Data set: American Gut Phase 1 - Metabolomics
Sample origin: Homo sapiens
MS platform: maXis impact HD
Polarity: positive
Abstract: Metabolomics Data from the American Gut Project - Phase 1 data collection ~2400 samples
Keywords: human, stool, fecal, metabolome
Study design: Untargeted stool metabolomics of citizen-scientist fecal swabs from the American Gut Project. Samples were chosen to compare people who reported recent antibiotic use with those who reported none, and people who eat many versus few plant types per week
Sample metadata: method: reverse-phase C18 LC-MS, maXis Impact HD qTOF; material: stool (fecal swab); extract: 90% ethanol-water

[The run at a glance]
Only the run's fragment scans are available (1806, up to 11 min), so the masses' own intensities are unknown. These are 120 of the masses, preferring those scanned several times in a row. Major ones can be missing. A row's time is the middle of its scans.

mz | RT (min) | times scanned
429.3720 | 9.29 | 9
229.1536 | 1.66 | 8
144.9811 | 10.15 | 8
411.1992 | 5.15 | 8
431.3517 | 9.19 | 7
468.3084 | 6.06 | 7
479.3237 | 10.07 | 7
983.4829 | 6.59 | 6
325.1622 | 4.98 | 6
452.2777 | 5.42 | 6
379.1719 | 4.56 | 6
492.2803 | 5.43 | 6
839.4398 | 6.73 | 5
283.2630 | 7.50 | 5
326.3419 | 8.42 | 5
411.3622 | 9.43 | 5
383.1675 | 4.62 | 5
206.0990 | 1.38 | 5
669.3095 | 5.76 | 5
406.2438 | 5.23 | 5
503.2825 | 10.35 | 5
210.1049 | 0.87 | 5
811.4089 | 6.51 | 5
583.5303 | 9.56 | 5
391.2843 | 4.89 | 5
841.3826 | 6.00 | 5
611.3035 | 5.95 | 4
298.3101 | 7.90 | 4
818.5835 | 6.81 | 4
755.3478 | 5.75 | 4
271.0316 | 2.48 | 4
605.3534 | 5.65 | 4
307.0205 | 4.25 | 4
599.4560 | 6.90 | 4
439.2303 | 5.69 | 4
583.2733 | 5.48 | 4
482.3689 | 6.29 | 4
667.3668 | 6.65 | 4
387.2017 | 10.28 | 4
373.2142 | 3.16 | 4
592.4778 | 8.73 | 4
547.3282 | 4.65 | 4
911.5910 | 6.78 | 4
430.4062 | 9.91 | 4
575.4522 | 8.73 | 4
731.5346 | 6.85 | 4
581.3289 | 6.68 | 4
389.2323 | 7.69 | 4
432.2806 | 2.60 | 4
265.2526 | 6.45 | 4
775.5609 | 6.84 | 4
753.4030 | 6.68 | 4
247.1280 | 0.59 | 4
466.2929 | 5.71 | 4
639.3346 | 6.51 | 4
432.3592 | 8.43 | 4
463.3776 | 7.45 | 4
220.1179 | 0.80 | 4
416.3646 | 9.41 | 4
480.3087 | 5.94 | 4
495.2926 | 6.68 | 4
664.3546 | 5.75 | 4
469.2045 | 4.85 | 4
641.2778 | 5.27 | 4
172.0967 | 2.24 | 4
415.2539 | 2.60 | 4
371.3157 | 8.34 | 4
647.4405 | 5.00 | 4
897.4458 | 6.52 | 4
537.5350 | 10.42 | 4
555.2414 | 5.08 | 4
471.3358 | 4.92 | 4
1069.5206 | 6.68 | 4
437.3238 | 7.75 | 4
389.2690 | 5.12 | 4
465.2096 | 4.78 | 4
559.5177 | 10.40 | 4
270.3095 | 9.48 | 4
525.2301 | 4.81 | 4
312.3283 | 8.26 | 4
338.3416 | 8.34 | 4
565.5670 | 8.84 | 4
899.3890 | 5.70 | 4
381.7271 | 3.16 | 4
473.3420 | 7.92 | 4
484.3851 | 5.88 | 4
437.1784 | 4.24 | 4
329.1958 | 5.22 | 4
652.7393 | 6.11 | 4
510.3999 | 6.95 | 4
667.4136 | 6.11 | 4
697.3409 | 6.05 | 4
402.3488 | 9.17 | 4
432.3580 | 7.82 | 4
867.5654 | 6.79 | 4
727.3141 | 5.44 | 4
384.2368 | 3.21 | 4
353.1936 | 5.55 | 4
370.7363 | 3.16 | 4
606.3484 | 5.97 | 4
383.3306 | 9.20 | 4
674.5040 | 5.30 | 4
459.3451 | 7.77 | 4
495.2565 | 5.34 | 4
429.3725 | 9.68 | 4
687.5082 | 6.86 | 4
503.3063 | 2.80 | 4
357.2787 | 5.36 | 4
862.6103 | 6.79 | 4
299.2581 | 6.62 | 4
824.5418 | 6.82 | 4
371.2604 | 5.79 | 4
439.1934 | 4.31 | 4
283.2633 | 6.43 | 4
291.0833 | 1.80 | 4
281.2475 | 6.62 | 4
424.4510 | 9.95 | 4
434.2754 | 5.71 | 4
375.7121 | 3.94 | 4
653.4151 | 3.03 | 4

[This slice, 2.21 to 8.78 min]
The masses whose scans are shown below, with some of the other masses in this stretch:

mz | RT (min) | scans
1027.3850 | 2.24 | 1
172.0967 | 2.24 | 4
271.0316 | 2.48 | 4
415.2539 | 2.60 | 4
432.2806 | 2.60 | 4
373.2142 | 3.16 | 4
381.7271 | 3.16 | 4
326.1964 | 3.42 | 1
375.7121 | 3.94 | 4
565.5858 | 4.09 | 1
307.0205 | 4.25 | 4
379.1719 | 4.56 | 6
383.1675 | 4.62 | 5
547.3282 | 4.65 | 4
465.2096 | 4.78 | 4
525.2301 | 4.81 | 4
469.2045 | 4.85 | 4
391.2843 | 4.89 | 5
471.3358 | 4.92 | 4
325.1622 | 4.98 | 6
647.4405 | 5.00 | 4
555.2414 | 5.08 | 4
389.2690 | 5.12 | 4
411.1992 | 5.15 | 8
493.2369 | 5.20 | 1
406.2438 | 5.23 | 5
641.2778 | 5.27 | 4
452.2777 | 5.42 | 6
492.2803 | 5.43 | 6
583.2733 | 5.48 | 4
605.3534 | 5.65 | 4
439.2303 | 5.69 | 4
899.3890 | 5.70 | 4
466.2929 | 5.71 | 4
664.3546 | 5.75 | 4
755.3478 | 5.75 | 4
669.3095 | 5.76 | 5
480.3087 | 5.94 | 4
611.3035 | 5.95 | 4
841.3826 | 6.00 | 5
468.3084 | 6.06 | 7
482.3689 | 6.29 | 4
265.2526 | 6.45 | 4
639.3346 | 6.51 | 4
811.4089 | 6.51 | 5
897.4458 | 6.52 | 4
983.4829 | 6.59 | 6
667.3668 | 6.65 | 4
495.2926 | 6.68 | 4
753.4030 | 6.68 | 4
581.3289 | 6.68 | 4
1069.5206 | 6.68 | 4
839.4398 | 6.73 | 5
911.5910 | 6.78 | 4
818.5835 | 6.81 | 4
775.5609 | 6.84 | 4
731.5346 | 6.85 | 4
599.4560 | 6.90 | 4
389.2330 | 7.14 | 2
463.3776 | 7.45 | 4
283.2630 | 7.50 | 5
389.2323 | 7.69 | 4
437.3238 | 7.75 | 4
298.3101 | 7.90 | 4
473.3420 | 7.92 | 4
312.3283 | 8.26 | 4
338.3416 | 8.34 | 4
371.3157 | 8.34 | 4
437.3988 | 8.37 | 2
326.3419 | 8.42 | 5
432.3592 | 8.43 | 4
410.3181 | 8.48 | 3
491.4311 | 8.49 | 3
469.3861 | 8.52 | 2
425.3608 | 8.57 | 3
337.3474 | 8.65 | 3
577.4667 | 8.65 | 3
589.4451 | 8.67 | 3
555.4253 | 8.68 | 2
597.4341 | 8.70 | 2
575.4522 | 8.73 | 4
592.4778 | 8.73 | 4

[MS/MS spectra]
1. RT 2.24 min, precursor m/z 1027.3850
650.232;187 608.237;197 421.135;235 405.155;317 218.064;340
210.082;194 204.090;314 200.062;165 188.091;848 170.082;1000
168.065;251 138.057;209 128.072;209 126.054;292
Ion formula probably C39H67N2O29+.
Structure candidates for C39H66N2O29 [M+H]+, most likely first:
CC(=O)NC1C(OC2C(CO)OC(O)C(NC(C)=O)C2OC2OC(C)C(O)C(O)C2O)OC(CO)C(OC2OC(COC3OC(CO)C(O)C(O)C3O)C(O)C(O)C2OC2OCC(O)C(O)C2O)C1O (31%)
CC(=O)NC1C(O)OC(CO)C(OC2OC(CO)C(OC3OC(COC4OC(CO)C(O)C(O)C4O)C(O)C(OC4OC(C)C(O)C(O)C4O)C3OC3OCC(O)C(O)C3O)C(O)C2NC(C)=O)C1O (6%)
CC(=O)NC1C(OC2C(CO)OC(O)C(NC(C)=O)C2OC2OC(C)C(O)C(O)C2O)OC(CO)C(OC2OC(CO)C(O)C(OC3OC(CO)C(O)C(O)C3O)C2OC2OCC(O)C(O)C2O)C1O (6%)
CC(=O)NC1C(OC2C(CO)OC(O)C(NC(C)=O)C2OC2OC(C)C(O)C(O)C2O)OC(CO)C(OC2OC(COC3OC(CO)C(O)C(O)C3O)C(O)C(O)C2OC2OC(CO)C(O)C2O)C1O (6%)
CC(=O)NC1C(O)OC(CO)C(OC2OC(CO)C(OC3OC(COC4OC(CO)C(O)C(O)C4O)C(O)C(OC4OC(C)C(O)C(O)C4O)C3OC3OC(CO)C(O)C3O)C(O)C2NC(C)=O)C1O (5%)
not listed (46%)
Peak assignments:
126.054 C6H8NO2+
168.065 C8H10NO3+
170.082 C8H12NO3+
188.091 C8H14NO4+
204.090 C11H12N2O2+•
405.155 C21H25O8+
608.237 C22H42NO18+

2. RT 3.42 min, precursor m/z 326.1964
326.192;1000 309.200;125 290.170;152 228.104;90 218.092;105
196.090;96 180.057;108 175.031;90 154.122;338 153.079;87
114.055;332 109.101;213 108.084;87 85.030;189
Ranked ion formulas (unconfirmed): C17H28NO5+, score 0.59. Assuming C17H28NO5+: assigned ions: 154.122 C9H16NO+, 114.055 C5H8NO2+, 109.101 C8H13+.

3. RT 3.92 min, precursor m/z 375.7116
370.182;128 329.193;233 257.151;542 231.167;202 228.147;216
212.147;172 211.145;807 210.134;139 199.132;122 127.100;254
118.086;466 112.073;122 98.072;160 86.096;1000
Small ions: 118.086 C5H12NO2+, 86.096 C5H12N+.

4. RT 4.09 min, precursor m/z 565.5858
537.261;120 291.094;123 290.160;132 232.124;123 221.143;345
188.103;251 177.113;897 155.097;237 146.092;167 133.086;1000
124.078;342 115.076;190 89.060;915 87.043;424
Small ions: 89.060 C4H9O2+, 87.043 C4H7O2+.

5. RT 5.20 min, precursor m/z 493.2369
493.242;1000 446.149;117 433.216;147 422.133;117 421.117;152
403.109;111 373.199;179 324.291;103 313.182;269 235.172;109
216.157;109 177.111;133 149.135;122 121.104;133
Mass differences fit C2H4O2 to 433.216.

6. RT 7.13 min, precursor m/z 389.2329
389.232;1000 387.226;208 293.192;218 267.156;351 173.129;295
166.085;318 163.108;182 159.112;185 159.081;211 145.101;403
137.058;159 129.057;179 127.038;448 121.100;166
Small ions: 163.108 C6H15N2O3+, 145.101 C11H13+.

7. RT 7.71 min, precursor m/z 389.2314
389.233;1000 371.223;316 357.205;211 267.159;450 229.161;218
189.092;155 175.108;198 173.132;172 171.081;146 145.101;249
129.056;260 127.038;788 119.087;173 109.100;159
Ion formula probably C23H33O5+.
Peak assignments:
109.100 C8H13+
127.038 C6H7O3+
145.101 C11H13+
171.081 C12H11O+
173.132 C13H17+
267.159 C15H23O4+ (loss of C8H10O)
357.205 C22H29O4+ (loss of CH4O)
371.223 C23H31O4+ (loss of H2O)
389.233 C23H33O5+ (precursor)

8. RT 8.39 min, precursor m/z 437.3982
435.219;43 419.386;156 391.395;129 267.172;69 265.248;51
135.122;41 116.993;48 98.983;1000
Ion formula probably C28H53O3+. Some main peaks are unassigned, so the spectrum may be mixed.

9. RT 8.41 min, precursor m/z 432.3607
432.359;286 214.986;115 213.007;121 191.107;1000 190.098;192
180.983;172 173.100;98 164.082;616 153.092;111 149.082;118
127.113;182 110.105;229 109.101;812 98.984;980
Small ions: 153.092 C9H13O2+, 109.101 C8H13+.

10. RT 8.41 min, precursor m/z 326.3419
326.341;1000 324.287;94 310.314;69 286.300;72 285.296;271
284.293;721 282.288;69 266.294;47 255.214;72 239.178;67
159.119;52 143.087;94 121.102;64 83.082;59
Composition C21H44NO+; not identified further. A better scan would help confirm this.

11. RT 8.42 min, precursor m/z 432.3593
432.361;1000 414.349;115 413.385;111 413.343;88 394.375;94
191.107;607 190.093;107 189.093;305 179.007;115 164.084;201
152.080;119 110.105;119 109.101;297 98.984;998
Mass differences fit H2O to 414.349. Small ions: 109.101 C8H13+.

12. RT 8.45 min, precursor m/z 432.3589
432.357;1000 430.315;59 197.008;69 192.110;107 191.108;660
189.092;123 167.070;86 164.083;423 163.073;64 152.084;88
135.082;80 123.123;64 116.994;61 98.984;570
No annotation.

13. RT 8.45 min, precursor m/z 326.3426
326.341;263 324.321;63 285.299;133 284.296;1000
Composition C21H44NO+; not identified further. A better scan would help confirm this.
Structure candidates for C21H43NO [M+H]+, most likely first:
N-propyloctadecanamide, CCCCCCCCCCCCCCCCCC(=O)NCCC (13%)
not listed (87%)
Peak assignments:
284.296 C18H38NO+ (loss of C3H6)
326.341 C21H44NO+ (precursor)

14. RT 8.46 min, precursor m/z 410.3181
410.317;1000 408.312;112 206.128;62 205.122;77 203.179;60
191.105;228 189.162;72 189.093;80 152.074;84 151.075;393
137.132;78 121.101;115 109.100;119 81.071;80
Small ions: 137.132 C10H17+, 121.101 C9H13+.

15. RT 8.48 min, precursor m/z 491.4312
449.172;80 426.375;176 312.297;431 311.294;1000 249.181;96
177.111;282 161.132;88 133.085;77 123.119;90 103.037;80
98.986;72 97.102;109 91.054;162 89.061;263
Ion formula probably C28H59O6+. A better scan would help confirm this. Some main peaks are unassigned, so the spectrum may be mixed.

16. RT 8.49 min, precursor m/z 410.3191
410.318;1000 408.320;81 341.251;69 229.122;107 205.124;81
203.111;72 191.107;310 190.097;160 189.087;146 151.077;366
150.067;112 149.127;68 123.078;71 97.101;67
Small ions: 97.101 C7H13+.

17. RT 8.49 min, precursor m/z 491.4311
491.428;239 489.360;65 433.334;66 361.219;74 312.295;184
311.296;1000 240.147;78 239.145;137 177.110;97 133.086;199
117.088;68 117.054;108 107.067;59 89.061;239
Composition C28H59O6+; not identified further. A better scan would help confirm this. Some main peaks are unassigned, so the spectrum may be mixed.

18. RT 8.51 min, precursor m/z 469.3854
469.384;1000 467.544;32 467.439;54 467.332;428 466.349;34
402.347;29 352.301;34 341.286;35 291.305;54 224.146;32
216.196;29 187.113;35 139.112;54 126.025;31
Ion formula probably C26H54NaO5+. Another ion of the same compound would help confirm this.

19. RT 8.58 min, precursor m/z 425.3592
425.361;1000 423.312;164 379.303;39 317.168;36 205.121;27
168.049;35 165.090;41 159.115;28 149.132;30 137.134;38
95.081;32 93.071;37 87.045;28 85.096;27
Ion formula probably C24H50NaO4+. Another ion of the same compound would help confirm this.

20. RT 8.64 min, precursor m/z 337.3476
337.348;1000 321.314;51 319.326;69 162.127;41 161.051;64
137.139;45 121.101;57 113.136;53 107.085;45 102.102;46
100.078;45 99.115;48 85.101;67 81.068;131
Ion formula probably C23H45O+. A better scan would help confirm this.

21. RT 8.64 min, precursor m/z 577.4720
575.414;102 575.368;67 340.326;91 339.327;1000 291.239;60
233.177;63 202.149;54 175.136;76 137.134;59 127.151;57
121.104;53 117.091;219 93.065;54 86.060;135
Small ions: 117.091 C6H13O2+, 86.060 C4H8NO+.

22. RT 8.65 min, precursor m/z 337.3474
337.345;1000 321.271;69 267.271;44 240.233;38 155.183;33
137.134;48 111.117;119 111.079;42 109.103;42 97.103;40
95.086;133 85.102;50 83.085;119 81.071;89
Ion formula probably C23H45O+. A better scan would help confirm this.

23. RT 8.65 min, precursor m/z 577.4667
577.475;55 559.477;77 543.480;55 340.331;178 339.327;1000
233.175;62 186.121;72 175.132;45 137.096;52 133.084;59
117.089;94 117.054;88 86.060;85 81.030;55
Ion formula probably C32H65O8+. A better scan would help confirm this.
Peak assignments:
137.096 C9H13O+
233.175 C12H25O4+
339.327 C22H43O2+

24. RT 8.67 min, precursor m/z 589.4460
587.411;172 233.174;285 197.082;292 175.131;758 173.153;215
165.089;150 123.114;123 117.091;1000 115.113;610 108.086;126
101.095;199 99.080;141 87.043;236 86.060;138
Ion formula probably C36H61O6+. A better scan would help confirm this.

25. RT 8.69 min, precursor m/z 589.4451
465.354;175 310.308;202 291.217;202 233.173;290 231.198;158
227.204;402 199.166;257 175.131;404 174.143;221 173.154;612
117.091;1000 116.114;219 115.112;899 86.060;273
Ion formula probably C36H61O6+. A better scan would help confirm this.
Peak assignments:
115.112 C7H15O+
117.091 C6H13O2+
173.154 C10H21O2+
233.173 C12H25O4+
291.217 C15H31O5+
465.354 C28H49O5+ (loss of C8H12O)

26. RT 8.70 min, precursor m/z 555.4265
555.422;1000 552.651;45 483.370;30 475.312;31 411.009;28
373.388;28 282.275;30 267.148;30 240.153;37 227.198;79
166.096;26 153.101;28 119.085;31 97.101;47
Ion formula probably C30H60NaO7+. A better scan would help confirm this.

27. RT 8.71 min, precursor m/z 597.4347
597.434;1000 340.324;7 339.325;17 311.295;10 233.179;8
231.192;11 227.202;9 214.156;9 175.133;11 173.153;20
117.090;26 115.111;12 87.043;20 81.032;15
Ion formula probably C32H62NaO8+. Another ion of the same compound would help confirm this.
Peak assignments:
81.032 C3H6NaO+
87.043 C4H7O2+
115.111 C7H15O+
173.153 C10H21O2+
175.133 C9H19O3+
227.202 C14H27O2+
311.295 C20H39O2+
339.325 C22H43O2+
597.434 C32H62NaO8+ (precursor)

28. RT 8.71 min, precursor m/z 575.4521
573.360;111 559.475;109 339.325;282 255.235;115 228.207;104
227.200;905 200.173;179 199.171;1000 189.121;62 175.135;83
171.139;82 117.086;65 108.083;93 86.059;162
Ion formula probably C32H63O8+. A better scan would help confirm this.

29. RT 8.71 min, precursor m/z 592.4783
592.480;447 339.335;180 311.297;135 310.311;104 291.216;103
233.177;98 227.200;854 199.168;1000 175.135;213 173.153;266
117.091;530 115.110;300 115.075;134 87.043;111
Ion formula probably C32H66NO8+. A better scan would help confirm this.
Peak assignments:
115.075 C6H11O2+
117.091 C6H13O2+
173.153 C10H21O2+
175.135 C12H17N+•
199.168 C12H23O2+
227.200 C14H27O2+
291.216 C15H31O5+
310.311 C20H40NO+
592.480 C32H66NO8+ (precursor)

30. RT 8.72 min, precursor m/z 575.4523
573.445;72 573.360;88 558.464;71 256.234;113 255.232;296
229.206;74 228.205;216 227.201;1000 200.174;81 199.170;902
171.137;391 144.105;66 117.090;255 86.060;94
Ion formula probably C32H63O8+. A better scan would help confirm this.
Peak assignments:
117.090 C6H13O2+
171.137 C10H19O2+
199.170 C12H23O2+
227.201 C14H27O2+
255.232 C16H31O2+

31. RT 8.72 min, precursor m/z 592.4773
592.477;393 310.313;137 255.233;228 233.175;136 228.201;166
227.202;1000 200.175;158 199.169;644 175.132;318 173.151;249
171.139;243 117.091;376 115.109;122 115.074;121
Ion formula probably C32H66NO8+. Another ion of the same compound would help confirm this.

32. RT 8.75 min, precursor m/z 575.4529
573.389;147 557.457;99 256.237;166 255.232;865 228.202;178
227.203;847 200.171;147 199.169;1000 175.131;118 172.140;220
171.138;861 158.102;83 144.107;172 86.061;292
Ion formula probably C32H63O8+. A better scan would help confirm this.
Peak assignments:
171.138 C10H19O2+
199.169 C12H23O2+
255.232 C16H31O2+

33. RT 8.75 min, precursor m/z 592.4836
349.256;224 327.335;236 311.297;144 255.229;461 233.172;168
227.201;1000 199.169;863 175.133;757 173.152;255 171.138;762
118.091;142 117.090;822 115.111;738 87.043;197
Small ions: 171.138 C10H19O2+, 87.043 C4H7O2+.

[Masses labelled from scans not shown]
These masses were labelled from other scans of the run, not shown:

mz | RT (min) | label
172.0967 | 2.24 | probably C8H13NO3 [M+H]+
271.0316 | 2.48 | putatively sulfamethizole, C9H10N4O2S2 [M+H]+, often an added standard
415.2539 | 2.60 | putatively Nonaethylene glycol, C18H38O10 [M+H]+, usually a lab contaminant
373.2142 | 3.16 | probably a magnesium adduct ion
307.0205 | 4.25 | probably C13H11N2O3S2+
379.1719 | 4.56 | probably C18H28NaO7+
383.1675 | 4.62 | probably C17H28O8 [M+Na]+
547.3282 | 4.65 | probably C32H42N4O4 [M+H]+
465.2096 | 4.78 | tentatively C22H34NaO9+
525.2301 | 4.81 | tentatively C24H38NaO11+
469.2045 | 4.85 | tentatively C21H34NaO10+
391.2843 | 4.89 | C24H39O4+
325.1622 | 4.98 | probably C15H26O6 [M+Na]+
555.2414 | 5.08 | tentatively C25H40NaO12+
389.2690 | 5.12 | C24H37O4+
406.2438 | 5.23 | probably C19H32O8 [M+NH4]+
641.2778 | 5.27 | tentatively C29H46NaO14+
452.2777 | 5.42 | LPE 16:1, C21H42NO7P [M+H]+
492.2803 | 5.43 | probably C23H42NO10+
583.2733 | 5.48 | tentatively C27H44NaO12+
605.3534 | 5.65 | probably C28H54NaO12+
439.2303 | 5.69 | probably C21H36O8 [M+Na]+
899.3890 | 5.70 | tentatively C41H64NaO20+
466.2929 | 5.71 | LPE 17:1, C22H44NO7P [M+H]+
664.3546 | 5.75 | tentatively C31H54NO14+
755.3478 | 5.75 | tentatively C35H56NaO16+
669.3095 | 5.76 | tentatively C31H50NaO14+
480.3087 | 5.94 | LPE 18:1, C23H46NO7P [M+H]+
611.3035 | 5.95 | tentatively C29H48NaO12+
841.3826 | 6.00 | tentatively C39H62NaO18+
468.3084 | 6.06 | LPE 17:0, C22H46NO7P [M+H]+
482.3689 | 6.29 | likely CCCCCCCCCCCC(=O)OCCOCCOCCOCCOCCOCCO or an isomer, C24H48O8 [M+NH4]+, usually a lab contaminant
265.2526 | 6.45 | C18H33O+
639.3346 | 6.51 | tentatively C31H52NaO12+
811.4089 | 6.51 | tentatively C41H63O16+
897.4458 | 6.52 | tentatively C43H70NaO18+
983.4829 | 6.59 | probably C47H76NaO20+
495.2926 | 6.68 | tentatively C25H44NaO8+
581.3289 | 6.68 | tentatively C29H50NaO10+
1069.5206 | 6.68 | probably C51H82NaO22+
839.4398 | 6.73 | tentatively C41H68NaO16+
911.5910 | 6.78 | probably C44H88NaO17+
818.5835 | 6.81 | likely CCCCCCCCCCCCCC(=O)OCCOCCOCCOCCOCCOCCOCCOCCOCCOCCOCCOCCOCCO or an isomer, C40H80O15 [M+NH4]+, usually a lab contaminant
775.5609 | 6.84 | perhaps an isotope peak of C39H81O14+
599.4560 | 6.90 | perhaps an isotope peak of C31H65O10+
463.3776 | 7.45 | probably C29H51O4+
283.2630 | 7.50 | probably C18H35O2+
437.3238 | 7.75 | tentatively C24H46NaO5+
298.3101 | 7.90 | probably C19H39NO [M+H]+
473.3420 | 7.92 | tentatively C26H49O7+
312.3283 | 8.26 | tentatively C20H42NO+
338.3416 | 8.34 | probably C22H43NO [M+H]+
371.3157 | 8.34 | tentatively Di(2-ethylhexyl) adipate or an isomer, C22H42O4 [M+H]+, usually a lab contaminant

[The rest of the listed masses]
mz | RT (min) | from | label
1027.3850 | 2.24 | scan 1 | tentatively C39H67N2O29+
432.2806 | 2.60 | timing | probably [M+NH4]+ of the molecule that gives 415.2539 (putatively Nonaethylene glycol), usually a lab contaminant
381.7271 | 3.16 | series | likely a PEG-type polymer or detergent, one of a series 44.026 Da apart in neutral mass
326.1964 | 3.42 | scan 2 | not assigned
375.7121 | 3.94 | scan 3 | not assigned
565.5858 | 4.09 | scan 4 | not assigned
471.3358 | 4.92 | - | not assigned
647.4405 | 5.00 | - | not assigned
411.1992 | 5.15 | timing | probably [M+Na]+ of the molecule that gives 406.2438 (C19H32O8)
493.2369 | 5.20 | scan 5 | not assigned
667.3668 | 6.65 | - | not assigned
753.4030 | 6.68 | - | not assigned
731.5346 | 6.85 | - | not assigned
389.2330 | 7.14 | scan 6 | not assigned
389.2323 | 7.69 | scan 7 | tentatively C23H33O5+
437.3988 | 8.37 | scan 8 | tentatively C28H53O3+ (the spectrum may be mixed)
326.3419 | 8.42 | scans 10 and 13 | probably C21H44NO+
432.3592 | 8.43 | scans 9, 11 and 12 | not assigned
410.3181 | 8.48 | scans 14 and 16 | not assigned
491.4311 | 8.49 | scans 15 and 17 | tentatively C28H59O6+ (the spectrum may be mixed)
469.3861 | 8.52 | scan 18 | tentatively C26H54NaO5+
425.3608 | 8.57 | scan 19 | tentatively C24H50NaO4+
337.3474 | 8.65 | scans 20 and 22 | tentatively C23H45O+
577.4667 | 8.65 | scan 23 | tentatively C32H65O8+
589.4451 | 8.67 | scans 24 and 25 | tentatively C36H61O6+
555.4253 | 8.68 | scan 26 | tentatively C30H60NaO7+
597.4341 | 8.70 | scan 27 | tentatively C32H62NaO8+
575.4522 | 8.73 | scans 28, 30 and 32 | tentatively C32H63O8+
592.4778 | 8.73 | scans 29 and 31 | tentatively C32H66NO8+

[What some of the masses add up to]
- At 2.60 min, 2 masses probably come from one molecule, putatively Nonaethylene glycol (C18H38O10), usually a lab contaminant: 415.2539 [M+H]+ and 432.2806 [M+NH4]+.
- At 5.23 min, 2 masses probably come from one molecule, C19H32O8: 406.2438 [M+NH4]+ and 411.1992 [M+Na]+.